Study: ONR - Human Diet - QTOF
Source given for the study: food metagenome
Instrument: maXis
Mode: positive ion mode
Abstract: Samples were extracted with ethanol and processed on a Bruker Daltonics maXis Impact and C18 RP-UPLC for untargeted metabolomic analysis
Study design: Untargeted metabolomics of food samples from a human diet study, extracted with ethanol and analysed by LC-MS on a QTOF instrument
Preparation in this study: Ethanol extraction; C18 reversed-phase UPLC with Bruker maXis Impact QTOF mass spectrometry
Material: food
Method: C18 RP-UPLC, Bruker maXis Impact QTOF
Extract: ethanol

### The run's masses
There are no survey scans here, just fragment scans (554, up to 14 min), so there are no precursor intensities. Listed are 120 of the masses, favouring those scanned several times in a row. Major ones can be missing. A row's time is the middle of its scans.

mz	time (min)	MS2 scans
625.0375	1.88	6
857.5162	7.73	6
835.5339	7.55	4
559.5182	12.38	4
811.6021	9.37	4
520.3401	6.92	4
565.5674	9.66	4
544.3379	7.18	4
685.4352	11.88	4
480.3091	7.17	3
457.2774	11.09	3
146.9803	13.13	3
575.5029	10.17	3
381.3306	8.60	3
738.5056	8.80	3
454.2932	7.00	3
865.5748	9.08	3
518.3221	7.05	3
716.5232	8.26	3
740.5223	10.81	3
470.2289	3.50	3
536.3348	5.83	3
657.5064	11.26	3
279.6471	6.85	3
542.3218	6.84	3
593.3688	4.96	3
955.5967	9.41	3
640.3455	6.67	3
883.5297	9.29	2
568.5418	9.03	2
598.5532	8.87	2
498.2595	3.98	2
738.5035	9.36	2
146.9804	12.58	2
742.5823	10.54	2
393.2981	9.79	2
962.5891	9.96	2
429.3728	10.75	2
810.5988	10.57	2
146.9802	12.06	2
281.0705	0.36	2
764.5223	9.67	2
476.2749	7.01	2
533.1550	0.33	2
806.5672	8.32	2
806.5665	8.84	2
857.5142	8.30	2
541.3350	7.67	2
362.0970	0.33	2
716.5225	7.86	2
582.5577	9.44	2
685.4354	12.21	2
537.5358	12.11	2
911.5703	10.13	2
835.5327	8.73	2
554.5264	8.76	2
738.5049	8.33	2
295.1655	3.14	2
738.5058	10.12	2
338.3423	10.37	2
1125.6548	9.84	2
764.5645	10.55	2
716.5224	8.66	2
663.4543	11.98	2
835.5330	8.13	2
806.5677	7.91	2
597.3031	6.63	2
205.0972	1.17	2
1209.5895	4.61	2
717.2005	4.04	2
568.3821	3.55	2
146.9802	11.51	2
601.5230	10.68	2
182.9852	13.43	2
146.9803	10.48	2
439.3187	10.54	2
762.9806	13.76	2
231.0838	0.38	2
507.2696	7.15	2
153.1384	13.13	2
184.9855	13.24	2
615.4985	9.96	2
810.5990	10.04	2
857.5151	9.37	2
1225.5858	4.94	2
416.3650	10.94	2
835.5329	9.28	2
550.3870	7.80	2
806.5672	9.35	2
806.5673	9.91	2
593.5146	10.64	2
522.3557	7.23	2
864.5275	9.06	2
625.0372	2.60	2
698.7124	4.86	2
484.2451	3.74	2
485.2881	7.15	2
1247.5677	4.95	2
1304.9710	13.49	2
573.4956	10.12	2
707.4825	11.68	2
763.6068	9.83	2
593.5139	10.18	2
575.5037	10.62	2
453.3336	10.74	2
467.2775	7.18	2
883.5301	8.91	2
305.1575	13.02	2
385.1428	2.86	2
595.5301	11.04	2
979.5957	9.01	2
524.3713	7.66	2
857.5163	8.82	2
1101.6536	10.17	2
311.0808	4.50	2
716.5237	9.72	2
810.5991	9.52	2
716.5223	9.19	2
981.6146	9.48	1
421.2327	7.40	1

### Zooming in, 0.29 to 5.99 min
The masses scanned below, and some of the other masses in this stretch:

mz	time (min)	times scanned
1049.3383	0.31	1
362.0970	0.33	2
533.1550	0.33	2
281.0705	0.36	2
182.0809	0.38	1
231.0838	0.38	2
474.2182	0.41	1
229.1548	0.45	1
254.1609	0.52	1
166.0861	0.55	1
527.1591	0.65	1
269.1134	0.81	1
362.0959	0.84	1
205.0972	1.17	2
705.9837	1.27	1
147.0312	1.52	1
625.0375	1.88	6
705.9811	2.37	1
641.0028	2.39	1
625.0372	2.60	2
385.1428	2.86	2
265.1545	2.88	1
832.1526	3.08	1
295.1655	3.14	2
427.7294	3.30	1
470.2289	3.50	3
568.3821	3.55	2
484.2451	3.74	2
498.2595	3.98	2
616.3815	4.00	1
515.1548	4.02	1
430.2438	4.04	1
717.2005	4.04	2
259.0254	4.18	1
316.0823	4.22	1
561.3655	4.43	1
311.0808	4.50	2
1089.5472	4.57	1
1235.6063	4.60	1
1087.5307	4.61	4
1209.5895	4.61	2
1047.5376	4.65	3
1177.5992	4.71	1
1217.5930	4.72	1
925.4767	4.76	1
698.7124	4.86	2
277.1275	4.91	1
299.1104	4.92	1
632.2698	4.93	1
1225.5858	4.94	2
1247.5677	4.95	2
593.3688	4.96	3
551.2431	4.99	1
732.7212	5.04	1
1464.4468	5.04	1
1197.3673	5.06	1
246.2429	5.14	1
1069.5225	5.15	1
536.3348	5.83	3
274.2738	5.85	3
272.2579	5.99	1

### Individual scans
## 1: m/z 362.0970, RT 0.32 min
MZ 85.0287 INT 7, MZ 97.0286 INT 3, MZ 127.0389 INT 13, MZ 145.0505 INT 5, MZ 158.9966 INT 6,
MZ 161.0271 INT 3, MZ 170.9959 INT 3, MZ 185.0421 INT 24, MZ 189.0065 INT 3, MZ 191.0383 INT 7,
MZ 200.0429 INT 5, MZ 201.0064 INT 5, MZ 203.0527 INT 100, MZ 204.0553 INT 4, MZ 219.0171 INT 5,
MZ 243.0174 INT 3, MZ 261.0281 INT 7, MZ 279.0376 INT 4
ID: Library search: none. No formula scored well. Fragments with one fitting formula: 127.0389 C6H7O3+, 85.0287 C4H5O2+.

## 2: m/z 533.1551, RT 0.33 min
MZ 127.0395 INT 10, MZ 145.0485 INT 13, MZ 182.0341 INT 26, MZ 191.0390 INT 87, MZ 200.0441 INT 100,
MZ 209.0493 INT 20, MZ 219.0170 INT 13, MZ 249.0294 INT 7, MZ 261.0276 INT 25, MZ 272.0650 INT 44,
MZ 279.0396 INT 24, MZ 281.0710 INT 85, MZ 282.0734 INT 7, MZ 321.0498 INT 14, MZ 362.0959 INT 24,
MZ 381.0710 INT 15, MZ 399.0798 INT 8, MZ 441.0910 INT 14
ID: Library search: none. No formula scored well. Neutral losses: C12H20O10 to 209.0493. Fragments with one fitting formula: 127.0395 C6H7O3+.

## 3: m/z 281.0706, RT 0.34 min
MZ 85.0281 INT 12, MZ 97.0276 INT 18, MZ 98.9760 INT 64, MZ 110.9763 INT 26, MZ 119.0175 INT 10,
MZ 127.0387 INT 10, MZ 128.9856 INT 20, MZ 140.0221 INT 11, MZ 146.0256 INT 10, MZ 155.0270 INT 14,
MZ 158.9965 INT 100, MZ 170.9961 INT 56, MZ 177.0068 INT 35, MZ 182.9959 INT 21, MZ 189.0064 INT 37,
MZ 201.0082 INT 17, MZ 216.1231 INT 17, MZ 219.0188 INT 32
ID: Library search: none. No formula scored well. Fragments with one fitting formula: 127.0387 C6H7O3+, 85.0281 C4H5O2+.

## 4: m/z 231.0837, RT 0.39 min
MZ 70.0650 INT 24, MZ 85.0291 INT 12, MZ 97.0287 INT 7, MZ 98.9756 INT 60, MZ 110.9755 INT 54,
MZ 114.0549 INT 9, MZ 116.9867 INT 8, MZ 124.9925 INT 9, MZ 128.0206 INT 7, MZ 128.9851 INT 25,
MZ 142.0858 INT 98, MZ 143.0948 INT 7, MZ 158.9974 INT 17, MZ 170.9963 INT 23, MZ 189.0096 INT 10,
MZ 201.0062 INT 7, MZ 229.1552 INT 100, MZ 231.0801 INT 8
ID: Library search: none. No formula scored well. Fragments with one fitting formula: 114.0549 C5H8NO2+, 70.0650 C4H8N+.

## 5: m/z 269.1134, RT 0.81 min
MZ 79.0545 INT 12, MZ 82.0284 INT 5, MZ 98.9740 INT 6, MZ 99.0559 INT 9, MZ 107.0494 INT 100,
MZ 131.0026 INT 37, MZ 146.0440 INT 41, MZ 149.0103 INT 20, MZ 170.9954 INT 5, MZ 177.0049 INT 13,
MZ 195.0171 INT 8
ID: Best ion formula, uncertain: C12H17N2O5+.
Peak assignments: 79.0545 C6H7+ (loss of C6H10N2O5); 82.0284 C4H4NO+ (loss of C8H13NO4); 99.0559 C4H7N2O+ (loss of C8H10O4); 107.0494 C7H7O+ (loss of C5H10N2O4); 146.0440 C5H8NO4+ (loss of C7H9NO)

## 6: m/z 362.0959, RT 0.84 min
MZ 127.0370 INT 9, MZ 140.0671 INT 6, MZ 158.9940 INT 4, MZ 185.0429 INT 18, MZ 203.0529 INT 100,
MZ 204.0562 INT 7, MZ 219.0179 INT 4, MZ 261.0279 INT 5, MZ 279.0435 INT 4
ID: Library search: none. Candidate ion formulas, none certain: C14H17N3NaO7+ 0.22.

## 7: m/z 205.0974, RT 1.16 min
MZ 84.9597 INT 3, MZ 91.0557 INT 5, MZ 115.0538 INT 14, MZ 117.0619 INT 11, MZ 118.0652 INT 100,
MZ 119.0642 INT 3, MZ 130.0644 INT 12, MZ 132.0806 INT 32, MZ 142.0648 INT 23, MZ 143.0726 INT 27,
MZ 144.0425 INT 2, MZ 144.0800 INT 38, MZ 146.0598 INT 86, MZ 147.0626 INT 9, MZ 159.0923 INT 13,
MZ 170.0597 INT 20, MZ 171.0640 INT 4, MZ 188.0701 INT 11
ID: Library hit: Tryptophan; C11H12N2O2; [M+H]+; C(=O)(O)C(N)Cc1c[nH]c2ccccc12. Isomers are not excluded. Compound class: Organoheterocyclic compounds > Indoles and derivatives.
Peak assignments: 115.0538 C9H7+ (loss of C2H6N2O2); 118.0652 C8H8N+ (loss of C3H5NO2); 130.0644 C9H8N+ indolylmethyl (quinolinium); 132.0806 C9H10N+ (loss of C2H3NO2); 142.0648 C10H8N+ (loss of CH5NO2); 143.0726 C10H9N+•; 144.0800 C10H10N+ (loss of CH3NO2); 146.0598 C9H8NO+ (loss of C2H5NO); 159.0923 C10H11N2+ tryptophan immonium; 170.0597 C11H8NO+ (loss of H2O + NH3); 188.0701 C11H10NO2+ (loss of NH3)

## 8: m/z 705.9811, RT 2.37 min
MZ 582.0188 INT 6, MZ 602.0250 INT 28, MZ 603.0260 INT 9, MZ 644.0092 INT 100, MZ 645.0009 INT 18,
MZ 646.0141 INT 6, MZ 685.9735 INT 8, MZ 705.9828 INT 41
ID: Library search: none. No formula scored well.

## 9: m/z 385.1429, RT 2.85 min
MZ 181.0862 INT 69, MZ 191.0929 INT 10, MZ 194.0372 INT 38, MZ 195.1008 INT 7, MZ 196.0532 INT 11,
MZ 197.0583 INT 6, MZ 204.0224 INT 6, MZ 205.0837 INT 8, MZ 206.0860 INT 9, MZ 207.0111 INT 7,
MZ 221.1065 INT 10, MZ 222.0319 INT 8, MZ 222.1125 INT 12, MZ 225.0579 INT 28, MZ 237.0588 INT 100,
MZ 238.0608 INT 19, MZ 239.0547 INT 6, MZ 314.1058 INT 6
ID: Best ion formula, uncertain: C17H25N2O6S+. A better scan would help confirm this.
Peak assignments: 181.0862 C10H13O3+; 195.1008 C11H15O3+ (loss of C6H10N2O3S); 207.0111 C10H7O3S+ (loss of C7H18N2O3); 221.1065 C15H13N2+; 222.1125 C12H16NO3+ (loss of C5H9NO3S); 225.0579 C11H13O3S+ (loss of C6H12N2O3); 237.0588 C12H13O3S+ (loss of C5H12N2O3); 239.0547 C11H11O6+ (loss of C6H14N2S); 314.1058 C14H20NO5S+ (loss of C3H5NO)

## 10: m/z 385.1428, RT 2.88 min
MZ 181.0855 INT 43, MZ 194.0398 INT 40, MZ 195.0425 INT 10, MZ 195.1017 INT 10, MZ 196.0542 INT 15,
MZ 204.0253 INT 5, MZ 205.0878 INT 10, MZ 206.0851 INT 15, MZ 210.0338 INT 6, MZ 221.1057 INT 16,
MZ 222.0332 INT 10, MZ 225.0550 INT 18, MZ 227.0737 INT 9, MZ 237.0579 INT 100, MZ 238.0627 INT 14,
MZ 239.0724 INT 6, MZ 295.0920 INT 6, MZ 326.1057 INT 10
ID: Best ion formula, uncertain: C17H25N2O6S+.
Peak assignments: 181.0855 C10H13O3+; 194.0398 C10H10O2S+•; 195.1017 C11H15O3+ (loss of C6H10N2O3S); 205.0878 C15H11N+•; 206.0851 C8H16NO3S+ (loss of C9H9NO3); 225.0550 C14H9O3+; 227.0737 C11H15O3S+ (loss of C6H10N2O3); 237.0579 C12H13O3S+ (loss of C5H12N2O3); 295.0920 C13H15N2O6+ (loss of C4H10S); 326.1057 C15H20NO5S+ (loss of C2H5NO)

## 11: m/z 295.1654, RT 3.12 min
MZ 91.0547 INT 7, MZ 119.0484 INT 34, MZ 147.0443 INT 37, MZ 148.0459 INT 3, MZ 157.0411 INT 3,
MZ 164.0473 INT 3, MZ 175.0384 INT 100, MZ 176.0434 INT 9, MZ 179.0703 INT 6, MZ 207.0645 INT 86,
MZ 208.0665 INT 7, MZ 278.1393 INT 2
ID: Composition C15H23N2O4+; not identified further.
Peak assignments: 91.0547 C7H7+; 119.0484 C8H7O+ (loss of C7H16N2O3); 147.0443 C9H7O2+ (loss of C6H16N2O2); 179.0703 C10H11O3+ (loss of C5H12N2O); 207.0645 C11H11O4+ (loss of C4H12N2)

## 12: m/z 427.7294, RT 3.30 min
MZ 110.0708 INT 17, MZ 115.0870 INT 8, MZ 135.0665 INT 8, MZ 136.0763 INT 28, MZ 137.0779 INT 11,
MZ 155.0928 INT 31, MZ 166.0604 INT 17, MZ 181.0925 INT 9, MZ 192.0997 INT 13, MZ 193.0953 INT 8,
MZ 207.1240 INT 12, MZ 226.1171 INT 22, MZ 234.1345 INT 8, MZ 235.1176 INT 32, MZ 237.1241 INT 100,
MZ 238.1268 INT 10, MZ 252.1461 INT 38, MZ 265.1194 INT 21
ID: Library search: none. No formula scored well. Fragments with one fitting formula: 166.0604 C7H8N3O2+, 155.0928 C6H11N4O+, 136.0763 C8H10NO+, 135.0665 C6H7N4+, 115.0870 C5H11N2O+, 110.0708 C5H8N3+.

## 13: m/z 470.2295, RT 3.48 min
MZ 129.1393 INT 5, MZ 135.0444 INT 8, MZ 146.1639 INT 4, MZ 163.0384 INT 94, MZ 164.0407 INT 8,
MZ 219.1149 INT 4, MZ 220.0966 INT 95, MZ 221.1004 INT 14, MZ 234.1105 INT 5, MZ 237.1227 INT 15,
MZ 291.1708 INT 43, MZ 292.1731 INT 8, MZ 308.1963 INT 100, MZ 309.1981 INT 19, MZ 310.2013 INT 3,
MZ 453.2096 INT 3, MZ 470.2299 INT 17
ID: Tentatively NCCCN(CCCCNC(=O)C=Cc1ccc(O)c(O)c1)C(=O)C=Cc1ccc(O)c(O)c1 or a related isomer (C25H31N3O6, [M+H]+).
Peak assignments: 129.1393 C7H17N2+; 135.0444 C8H7O2+; 163.0384 C9H7O3+; 220.0966 C12H14NO3+; 237.1227 C12H17N2O3+; 291.1708 C16H23N2O3+ (loss of C9H9NO3); 308.1963 C16H26N3O3+ (loss of C9H6O3); 470.2299 precursor

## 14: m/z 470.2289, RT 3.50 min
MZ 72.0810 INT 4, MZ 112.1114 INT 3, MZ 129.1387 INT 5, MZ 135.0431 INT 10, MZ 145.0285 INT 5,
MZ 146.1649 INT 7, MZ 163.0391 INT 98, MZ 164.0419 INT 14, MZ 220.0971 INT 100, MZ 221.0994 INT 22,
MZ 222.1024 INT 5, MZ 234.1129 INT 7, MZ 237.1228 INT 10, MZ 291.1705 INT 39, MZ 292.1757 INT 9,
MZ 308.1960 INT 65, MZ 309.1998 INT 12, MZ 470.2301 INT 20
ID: C25H31N3O6, seen as [M+H]+. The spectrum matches Di-caffeoyl-spermidine, O=C(C=Cc1ccc(O)c(O)c1)NCCCCNCCCNC(=O)C=Cc1ccc(O)c(O)c1 (MSI level 2).
Peak assignments: 129.1387 C7H17N2+; 146.1649 C7H20N3+; 163.0391 C9H7O3+ caffeoyl acylium; 220.0971 C12H14NO3+; 234.1129 C13H16NO3+; 291.1705 C16H23N2O3+ (loss of C9H9NO3); 308.1960 C16H26N3O3+ (loss of C9H6O3); 470.2301 precursor

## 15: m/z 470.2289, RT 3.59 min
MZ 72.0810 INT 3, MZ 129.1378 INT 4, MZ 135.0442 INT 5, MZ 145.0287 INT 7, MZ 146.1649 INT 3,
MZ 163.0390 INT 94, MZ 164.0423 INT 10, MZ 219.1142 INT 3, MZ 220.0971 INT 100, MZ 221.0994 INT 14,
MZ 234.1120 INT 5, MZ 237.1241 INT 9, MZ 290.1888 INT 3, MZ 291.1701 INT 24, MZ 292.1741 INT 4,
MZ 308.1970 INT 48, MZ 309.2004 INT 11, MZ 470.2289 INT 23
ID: Tentatively NCCCN(CCCCNC(=O)C=Cc1ccc(O)c(O)c1)C(=O)C=Cc1ccc(O)c(O)c1 or a related isomer (C25H31N3O6, [M+H]+).
Peak assignments: 135.0442 C8H7O2+; 145.0287 C9H5O2+; 163.0390 C9H7O3+; 220.0971 C12H14NO3+; 234.1120 C13H16NO3+; 237.1241 C12H17N2O3+; 291.1701 C16H23N2O3+ (loss of C9H9NO3); 308.1970 C16H26N3O3+ (loss of C9H6O3); 470.2289 precursor

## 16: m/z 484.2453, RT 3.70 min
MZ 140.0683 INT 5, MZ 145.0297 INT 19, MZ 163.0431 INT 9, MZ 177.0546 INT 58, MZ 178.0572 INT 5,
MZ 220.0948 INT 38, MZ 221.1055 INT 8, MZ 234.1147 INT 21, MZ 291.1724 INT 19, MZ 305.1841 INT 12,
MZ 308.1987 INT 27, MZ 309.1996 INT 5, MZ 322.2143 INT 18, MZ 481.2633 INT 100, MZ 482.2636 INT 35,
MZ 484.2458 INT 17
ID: Likely formula C26H33N3O6 ([M+H]+, ion C26H34N3O6+).
Ranked candidates for C26H33N3O6 [M+H]+: 15% COc1cc(C=CC(=O)NCCCNCCCCNC(=O)C=Cc2ccc(O)c(O)c2)ccc1O (in silico); 14% Caffeoyl,feruloyl-spermidine, COc1cc(C=CC(=O)NCCCCNCCCNC(=O)C=Cc2ccc(O)c(O)c2)ccc1O; 71% other
Peak assignments: 177.0546 C10H9O3+; 234.1147 C16H14N2+•; 291.1724 C19H21N3+•; 308.1987 C18H28O4+•; 322.2143 C19H30O4+•; 484.2458 precursor

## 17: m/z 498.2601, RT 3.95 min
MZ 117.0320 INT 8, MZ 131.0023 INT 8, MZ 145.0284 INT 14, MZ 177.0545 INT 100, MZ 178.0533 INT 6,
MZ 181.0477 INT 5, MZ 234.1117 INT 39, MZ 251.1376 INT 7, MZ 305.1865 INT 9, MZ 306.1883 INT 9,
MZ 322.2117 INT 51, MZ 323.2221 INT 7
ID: Neutral formula C27H35N3O6 ([M+H]+); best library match Di-feruloyl-spermidine, SMILES COc1cc(C=CC(=O)NCCCCNCCCNC(=O)C=Cc2ccc(O)c(OC)c2)ccc1O. Compound class: Benzenoids / Phenols.
Peak assignments: 145.0284 C9H5O2+; 177.0545 C10H9O3+ feruloyl acylium; 234.1117 C13H16NO3+; 305.1865 C17H25N2O3+ (loss of C10H11NO3); 322.2117 C17H28N3O3+ (loss of C10H8O3); 323.2221 C19H31O4+ (loss of C8H5N3O2)

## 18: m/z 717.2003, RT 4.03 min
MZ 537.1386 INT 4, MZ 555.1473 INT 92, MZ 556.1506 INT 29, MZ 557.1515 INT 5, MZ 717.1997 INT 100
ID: Tentatively helonioside A, COc1cc(C=CC(=O)OCC2OC(CO)(OC3OC(CO)C(O)C(O)C3O)C(OC(=O)C=Cc3ccc(O)c(OC)c3)C2O)ccc1O or a related isomer (C32H38O17, [M+Na]+).
Peak assignments: 555.1473 C26H28NaO12+ (loss of C6H10O5); 717.1997 precursor

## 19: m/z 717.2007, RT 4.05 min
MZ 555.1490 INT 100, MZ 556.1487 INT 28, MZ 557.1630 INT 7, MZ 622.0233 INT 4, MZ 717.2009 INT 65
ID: Tentatively helonioside A, COc1cc(C=CC(=O)OCC2OC(CO)(OC3OC(CO)C(O)C(O)C3O)C(OC(=O)C=Cc3ccc(O)c(OC)c3)C2O)ccc1O or a related isomer (C32H38O17, [M+Na]+).

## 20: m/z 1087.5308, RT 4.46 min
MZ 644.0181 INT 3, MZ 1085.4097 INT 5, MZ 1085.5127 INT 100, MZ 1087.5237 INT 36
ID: Best ion formula, uncertain: C51H84NaO23+.

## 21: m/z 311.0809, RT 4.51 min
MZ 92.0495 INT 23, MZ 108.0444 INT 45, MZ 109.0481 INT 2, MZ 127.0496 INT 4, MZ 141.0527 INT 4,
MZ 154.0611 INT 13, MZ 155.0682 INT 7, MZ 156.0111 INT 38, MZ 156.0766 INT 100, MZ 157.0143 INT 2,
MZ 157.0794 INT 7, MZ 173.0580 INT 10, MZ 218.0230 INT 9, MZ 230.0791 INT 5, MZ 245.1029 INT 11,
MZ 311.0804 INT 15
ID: [M+H]+ of C12H14N4O4S, probably Sulfadimethoxine, COc1cc(NS(=O)(=O)c2ccc(N)cc2)nc(OC)n1. Class: Benzene and substituted derivatives.
Ranked candidates for C12H14N4O4S [M+H]+: 79% Sulfadimethoxine, COc1cc(NS(=O)(=O)c2ccc(N)cc2)nc(OC)n1; 9% sulphamoprine, COc1cc(OC)nc(NS(=O)(=O)c2ccc(N)cc2)n1; 5% Sulfadoxine, COc1ncnc(NS(=O)(=O)c2ccc(N)cc2)c1OC; 7% other
Peak assignments: 92.0495 C6H6N+; 108.0444 C6H6NO+; 154.0611 C6H8N3O2+ (loss of C6H7NO2S); 156.0111 C6H6NO2S+ (loss of C6H9N3O2); 156.0766 C6H10N3O2+ (loss of C6H5NO2S); 218.0230 C6H8N3O4S+ (loss of C6H7N); 245.1029 C12H13N4O2+ (loss of H2O2S); 311.0804 precursor

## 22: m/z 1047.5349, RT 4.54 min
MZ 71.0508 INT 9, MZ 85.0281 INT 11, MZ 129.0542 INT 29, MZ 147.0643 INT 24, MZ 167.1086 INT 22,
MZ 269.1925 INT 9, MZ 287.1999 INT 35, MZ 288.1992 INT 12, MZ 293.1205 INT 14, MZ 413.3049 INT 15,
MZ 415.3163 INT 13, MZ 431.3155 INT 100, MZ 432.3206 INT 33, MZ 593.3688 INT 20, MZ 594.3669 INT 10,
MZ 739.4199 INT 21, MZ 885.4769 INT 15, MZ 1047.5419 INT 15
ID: Tentatively CC1=C(CCC(CO)COC2OC(CO)C(O)C(O)C2O)OC2CC3C4CC=C5CC(OC6OC(CO)C(OC7OC(C)C(O)C(O)C7O)C(O)C6OC6OC(C)C(O)C(O)C6O)CCC5(C)C4CCC3(C)C12 or a related isomer (C51H82O22, [M+H]+). Class: Steroids and steroid derivatives.
Ranked candidates for C51H82O22 [M+H]+: 10% CC1=C(CCC(CO)COC2OC(CO)C(O)C(O)C2O)OC2CC3C4CC=C5CC(OC6OC(CO)C(OC7OC(C)C(O)C(O)C7O)C(O)C6OC6OC(C)C(O)C(O)C6O)CCC5(C)C4CCC3(C)C12; 8% Aculeatiside A, CC1OC(OC2C(CO)OC(OC3CCC4(C)C(=CCC5C4CCC4(C)C5CC5OC6(CCC(C)(COC7OC(CO)C(O)C(O)C7O)O6)C(C)C54)C3)C(OC3OC(C)C(O)C(O)C3O)C2O)C(O)C(O)C1O; 7% CC(CCC(=O)C(C)C1C(=O)CC2C3CC=C4CC(OC5OC(CO)C(OC6OC(C)C(O)C(O)C6O)C(O)C5OC5OC(C)C(O)C(O)C5O)CCC4(C)C3CCC21C)COC1OC(CO)C(O)C(O)C1O; 3% CC1OC(OC2C(O)C(OC3CCC4(C)C(=CCC5C4CCC4(C)C5CC5OC6(CCC(CO)CO6)C(C)C54)C3)OC(CO)C2OC2OC(C)C(O)C(O)C2OC2OC(CO)C(O)C(O)C2O)C(O)C(O)C1O; 72% other
Peak assignments: 85.0281 C4H5O2+; 129.0542 C6H9O3+; 147.0643 C6H11O4+; 287.1999 C19H27O2+; 413.3049 C27H41O3+; 431.3155 C27H43O4+; 593.3688 C33H53O9+; 1047.5419 precursor

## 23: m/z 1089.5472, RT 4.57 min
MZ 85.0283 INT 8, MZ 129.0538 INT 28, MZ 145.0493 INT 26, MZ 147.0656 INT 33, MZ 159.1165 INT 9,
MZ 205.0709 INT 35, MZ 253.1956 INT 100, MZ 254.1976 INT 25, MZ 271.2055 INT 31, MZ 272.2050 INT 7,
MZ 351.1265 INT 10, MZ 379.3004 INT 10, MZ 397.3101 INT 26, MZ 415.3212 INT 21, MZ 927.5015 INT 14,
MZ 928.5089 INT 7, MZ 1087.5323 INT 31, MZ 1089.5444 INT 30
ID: Tentatively CC(=O)OCC1OC(OC2C(O)C(CO)OC(OC3CCC4(C)C(=CCC5C4CCC4(C)C5CC5OC(O)(CCC(C)COC6OC(C)C(O)C(O)C6O)C(C)C54)C3)C2O)C(O)C(OC2OC(CO)C(O)C(O)C2O)C1O or a related isomer (C53H86O24, [M+H-H2O]+). Class: Steroids and steroid derivatives.
Peak assignments: 85.0283 C4H5O2+; 129.0538 C6H9O3+; 145.0493 C6H9O4+; 147.0656 C6H11O4+; 159.1165 C12H15+; 205.0709 C8H13O6+; 253.1956 C19H25+; 271.2055 C19H27O+; 379.3004 C27H39O+; 397.3101 C27H41O2+; 415.3212 C27H43O3+; 1089.5444 precursor

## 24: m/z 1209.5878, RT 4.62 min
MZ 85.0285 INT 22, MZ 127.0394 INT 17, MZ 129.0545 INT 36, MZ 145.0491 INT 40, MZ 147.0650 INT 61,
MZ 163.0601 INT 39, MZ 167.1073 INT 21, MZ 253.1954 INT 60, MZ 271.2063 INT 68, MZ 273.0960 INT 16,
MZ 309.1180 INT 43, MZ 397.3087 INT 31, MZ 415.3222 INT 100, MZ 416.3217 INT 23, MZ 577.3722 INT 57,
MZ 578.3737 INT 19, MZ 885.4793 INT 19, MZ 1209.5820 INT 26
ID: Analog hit: Pseudoprotogracillin | CC1=C(CCC(C)COC2OC(CO)C(O)C(O)C2O)OC2CC3C4CC=C5CC(OC6OC(CO)C(O)C(OC7OC(CO)C(O)C(O)C7O)C6OC6OC(C)C(O)C(O)C6O)CCC5(C)C4CCC3(C)C12 | [M+H]+ | delta +162.0528 | +C6H10O5. Likely C57H92O27, observed as [M+H]+. The link is tentative.
Peak assignments: 85.0285 C4H5O2+; 127.0394 C6H7O3+; 129.0545 C6H9O3+; 145.0491 C6H9O4+; 147.0650 C6H11O4+; 163.0601 C6H11O5+; 167.1073 C10H15O2+; 253.1954 C19H25+; 271.2063 C19H27O+; 273.0960 C12H17O7+; 309.1180 C12H21O9+; 397.3087 C27H41O2+; 415.3222 C27H43O3+; 1209.5820 precursor

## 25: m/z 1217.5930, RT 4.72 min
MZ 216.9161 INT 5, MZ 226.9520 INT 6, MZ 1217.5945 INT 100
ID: Best ion formula, uncertain: C59H93O26+. This ion alone may not settle the call.

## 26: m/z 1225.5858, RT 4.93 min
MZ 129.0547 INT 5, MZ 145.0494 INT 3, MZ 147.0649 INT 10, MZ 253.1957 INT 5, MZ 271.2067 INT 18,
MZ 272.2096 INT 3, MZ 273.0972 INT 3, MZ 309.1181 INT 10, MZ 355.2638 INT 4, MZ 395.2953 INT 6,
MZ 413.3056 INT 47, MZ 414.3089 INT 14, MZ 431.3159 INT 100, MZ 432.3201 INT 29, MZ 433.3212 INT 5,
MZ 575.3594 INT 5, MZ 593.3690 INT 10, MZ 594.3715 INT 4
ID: [M+H]+ of C57H92O28; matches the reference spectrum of CC1OC(OC2C(CO)OC(OC3CCC4(C)C(=CCC5C4CCC4(C)C5CC5OC6(CCC(C)(COC7OC(CO)C(O)C(O)C7O)O6)C(C)C54)C3)C(OC3OC(CO)C(O)C(OC4OC(CO)C(O)C(O)C4O)C3O)C2O)C(O)C(O)C1O. A positional isomer or stereoisomer could give the same spectrum.
Peak assignments: 129.0547 C6H9O3+; 145.0494 C6H9O4+; 147.0649 C6H11O4+; 253.1957 C19H25+; 273.0972 C12H17O7+; 309.1181 C12H21O9+; 355.2638 C24H35O2+; 395.2953 C27H39O2+; 413.3056 C27H41O3+; 431.3159 C27H43O4+

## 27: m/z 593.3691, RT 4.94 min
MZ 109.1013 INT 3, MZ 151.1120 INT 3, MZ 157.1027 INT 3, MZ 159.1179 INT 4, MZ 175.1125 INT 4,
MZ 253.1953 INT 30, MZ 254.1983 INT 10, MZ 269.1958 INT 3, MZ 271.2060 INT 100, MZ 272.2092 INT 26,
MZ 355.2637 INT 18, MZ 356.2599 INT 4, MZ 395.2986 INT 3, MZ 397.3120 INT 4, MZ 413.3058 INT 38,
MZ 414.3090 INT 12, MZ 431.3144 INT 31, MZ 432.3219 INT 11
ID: Tentatively CC1C2C(CC3C4CC=C5CC(O)CCC5(C)C4CCC32C)OC12CCC(C)(COC1OC(CO)C(O)C(O)C1O)O2 or a related isomer (C33H52O9, [M+H]+). Class: Steroids and steroid derivatives.
Peak assignments: 175.1125 C12H15O+; 253.1953 C19H25+; 271.2060 C19H27O+; 355.2637 C24H35O2+; 413.3058 C27H41O3+ (loss of C6H12O6); 431.3144 C27H43O4+ (loss of C6H10O5); 432.3219 C27H44O4+•

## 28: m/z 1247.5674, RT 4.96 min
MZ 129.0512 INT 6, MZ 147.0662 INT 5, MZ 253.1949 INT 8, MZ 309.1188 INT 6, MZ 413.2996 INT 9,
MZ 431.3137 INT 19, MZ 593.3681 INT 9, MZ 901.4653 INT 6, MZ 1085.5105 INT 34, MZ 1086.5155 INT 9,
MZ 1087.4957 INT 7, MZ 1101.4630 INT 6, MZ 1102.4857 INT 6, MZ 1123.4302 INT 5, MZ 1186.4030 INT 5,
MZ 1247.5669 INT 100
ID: Elutes with scan 26, and the two masses fit one molecule, C57H92O28, as [M+H]+ there and [M+Na]+ here. The ion is then C57H92NaO28+.
Peak assignments: 129.0512 C4H10NaO3+; 253.1949 C19H25+; 309.1188 C12H21O9+; 901.4653 C41H73O21+; 1085.5105 C51H82NaO23+ (loss of C6H10O5); 1101.4630 C48H77O28+ (loss of C9H15Na); 1247.5669 precursor

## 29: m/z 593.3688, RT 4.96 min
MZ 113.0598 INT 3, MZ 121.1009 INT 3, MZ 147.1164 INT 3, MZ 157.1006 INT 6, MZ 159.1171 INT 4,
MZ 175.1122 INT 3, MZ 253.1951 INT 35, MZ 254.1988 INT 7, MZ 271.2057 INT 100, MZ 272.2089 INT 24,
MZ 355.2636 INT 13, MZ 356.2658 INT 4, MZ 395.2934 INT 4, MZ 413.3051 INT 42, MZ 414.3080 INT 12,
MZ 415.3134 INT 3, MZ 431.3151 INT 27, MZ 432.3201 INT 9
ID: Tentatively CC1C2C(CC3C4CC=C5CC(O)CCC5(C)C4CCC32C)OC12CCC(C)(COC1OC(CO)C(O)C(O)C1O)O2 or a related isomer (C33H52O9, [M+H]+). Class: Steroids and steroid derivatives.
Peak assignments: 157.1006 C12H13+; 159.1171 C12H15+; 253.1951 C19H25+; 271.2057 C19H27O+; 355.2636 C24H35O2+; 395.2934 C27H39O2+ (loss of C6H14O7); 413.3051 C27H41O3+ (loss of C6H12O6); 431.3151 C27H43O4+ (loss of C6H10O5)

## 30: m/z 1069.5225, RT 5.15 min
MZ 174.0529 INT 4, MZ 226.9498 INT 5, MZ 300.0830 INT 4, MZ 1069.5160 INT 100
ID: Best ion formula, uncertain: C51H82NaO22+. A better scan would help confirm this.
Ranked candidates for C51H82O22 [M+Na]+: 25% Zingiberen newsaponin, CC1CCC2(OC1)OC1CC3C4CC=C5CC(OC6OC(CO)C(OC7OC(CO)C(O)C(OC8OC(CO)C(O)C(O)C8O)C7O)C(O)C6OC6OC(C)C(O)C(O)C6O)CCC5(C)C4CCC3(C)C1C2C; 6% Melongoside K, CC1CCC2(OC1)OC1CC3C4CC=C5CC(OC6OC(CO)C(O)C(OC7OC(C)C(O)C(O)C7O)C6OC6OC(CO)C(OC7OC(CO)C(O)C(O)C7O)C(O)C6O)CCC5(C)C4CCC3(C)C1C2C; 4% Graecunin E, CC1CCC2(OC1)OC1CC3C4CC=C5CC(OC6OC(COC7OC(C)C(O)C(O)C7OC7OC(CO)C(OC8OC(CO)C(O)C(O)C8O)C(O)C7O)C(O)C(O)C6O)CCC5(C)C4CCC3(C)C1C2C; 3% Aculeatiside A, CC1OC(OC2C(CO)OC(OC3CCC4(C)C(=CCC5C4CCC4(C)C5CC5OC6(CCC(C)(COC7OC(CO)C(O)C(O)C7O)O6)C(C)C54)C3)C(OC3OC(C)C(O)C(O)C3O)C2O)C(O)C(O)C1O; 62% other
Peak assignments: 300.0830 C13H16O8+•; 1069.5160 precursor

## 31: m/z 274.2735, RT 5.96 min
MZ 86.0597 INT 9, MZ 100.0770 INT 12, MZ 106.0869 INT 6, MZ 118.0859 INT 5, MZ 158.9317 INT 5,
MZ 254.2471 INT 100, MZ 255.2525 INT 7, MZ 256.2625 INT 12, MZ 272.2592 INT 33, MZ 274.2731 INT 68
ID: Composition C16H36NO2+; not identified further.

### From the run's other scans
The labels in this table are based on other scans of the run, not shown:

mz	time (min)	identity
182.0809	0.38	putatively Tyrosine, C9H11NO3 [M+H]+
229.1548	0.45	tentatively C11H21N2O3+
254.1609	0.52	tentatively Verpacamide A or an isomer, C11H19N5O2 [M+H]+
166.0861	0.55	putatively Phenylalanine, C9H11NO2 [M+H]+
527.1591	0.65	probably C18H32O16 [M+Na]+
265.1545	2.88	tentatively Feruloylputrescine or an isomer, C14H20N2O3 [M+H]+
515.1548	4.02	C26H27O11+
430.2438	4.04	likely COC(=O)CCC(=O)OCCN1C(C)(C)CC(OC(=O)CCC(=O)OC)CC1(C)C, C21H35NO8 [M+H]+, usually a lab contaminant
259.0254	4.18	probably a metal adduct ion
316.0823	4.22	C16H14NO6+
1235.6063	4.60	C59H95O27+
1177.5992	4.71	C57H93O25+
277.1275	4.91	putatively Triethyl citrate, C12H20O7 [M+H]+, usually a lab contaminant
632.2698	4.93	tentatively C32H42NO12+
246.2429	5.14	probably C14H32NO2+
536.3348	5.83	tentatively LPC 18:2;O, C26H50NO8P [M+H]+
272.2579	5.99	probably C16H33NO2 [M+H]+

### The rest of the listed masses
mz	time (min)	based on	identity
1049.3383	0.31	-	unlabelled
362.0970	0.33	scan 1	unlabelled
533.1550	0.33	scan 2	unlabelled
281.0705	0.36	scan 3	unlabelled
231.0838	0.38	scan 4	unlabelled
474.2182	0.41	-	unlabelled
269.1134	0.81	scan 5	tentatively C12H17N2O5+
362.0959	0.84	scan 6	unlabelled
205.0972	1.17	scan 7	putatively Tryptophan, C11H12N2O2 [M+H]+
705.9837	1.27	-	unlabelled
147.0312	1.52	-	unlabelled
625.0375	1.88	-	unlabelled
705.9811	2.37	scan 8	unlabelled
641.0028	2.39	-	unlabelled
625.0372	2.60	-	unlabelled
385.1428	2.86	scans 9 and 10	tentatively C17H25N2O6S+
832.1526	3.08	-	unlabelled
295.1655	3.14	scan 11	C15H23N2O4+
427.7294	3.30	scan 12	unlabelled
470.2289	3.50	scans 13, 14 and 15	putatively Di-caffeoyl-spermidine, C25H31N3O6 [M+H]+
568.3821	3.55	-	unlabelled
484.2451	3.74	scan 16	probably C26H33N3O6 [M+H]+
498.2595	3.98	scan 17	putatively Di-feruloyl-spermidine, C27H35N3O6 [M+H]+
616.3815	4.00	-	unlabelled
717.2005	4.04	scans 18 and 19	tentatively helonioside A or an isomer, C32H38O17 [M+Na]+
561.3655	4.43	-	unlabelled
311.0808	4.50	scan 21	likely Sulfadimethoxine, C12H14N4O4S [M+H]+, often an added standard
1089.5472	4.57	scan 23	tentatively CC(=O)OCC1OC(OC2C(O)C(CO)OC(OC3CCC4(C)C(=CCC5C4CCC4(C)C5CC5OC(O)(CCC(C)COC6OC(C)C(O)C(O)C6O)C(C)C54)C3)C2O)C(O)C(OC2OC(CO)C(O)C(O)C2O)C1O or an isomer, C53H86O24 [M+H-H2O]+
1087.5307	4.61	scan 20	tentatively C51H84NaO23+
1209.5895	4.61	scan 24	probably C57H92O27 [M+H]+
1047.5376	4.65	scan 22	tentatively CC1=C(CCC(CO)COC2OC(CO)C(O)C(O)C2O)OC2CC3C4CC=C5CC(OC6OC(CO)C(OC7OC(C)C(O)C(O)C7O)C(O)C6OC6OC(C)C(O)C(O)C6O)CCC5(C)C4CCC3(C)C12 or an isomer, C51H82O22 [M+H]+
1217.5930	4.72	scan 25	tentatively C59H93O26+
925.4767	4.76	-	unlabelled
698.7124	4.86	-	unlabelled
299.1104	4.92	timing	probably [M+Na]+ of the molecule that gives 277.1275 (putatively Triethyl citrate), usually a lab contaminant
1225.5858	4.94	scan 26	putatively CC1OC(OC2C(CO)OC(OC3CCC4(C)C(=CCC5C4CCC4(C)C5CC5OC6(CCC(C)(COC7OC(CO)C(O)C(O)C7O)O6)C(C)C54)C3)C(OC3OC(CO)C(O)C(OC4OC(CO)C(O)C(O)C4O)C3O)C2O)C(O)C(O)C1O or an isomer, C57H92O28 [M+H]+
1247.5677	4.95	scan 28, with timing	probably [M+Na]+ of the molecule that gives 1225.5858 (C57H92O28)
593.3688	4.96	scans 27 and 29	tentatively CC1C2C(CC3C4CC=C5CC(O)CCC5(C)C4CCC32C)OC12CCC(C)(COC1OC(CO)C(O)C(O)C1O)O2 or an isomer, C33H52O9 [M+H]+
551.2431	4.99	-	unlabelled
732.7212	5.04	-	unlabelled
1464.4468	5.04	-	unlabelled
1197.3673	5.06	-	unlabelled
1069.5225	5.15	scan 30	tentatively C51H82NaO22+
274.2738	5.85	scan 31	probably C16H36NO2+

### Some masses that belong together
- At 4.91 min, 2 masses probably come from one molecule, putatively Triethyl citrate (C12H20O7), usually a lab contaminant: 277.1275 [M+H]+ and 299.1104 [M+Na]+.
- At 4.94 min, 2 masses probably come from one molecule, putatively CC1OC(OC2C(CO)OC(OC3CCC4(C)C(=CCC5C4CCC4(C)C5CC5OC6(CCC(C)(COC7OC(CO)C(O)C(O)C7O)O6)C(C)C54)C3)C(OC3OC(CO)C(O)C(OC4OC(CO)C(O)C(O)C4O)C3O)C2O)C(O)C(O)C1O or an isomer (C57H92O28): 1225.5858 [M+H]+ and 1247.5677 [M+Na]+.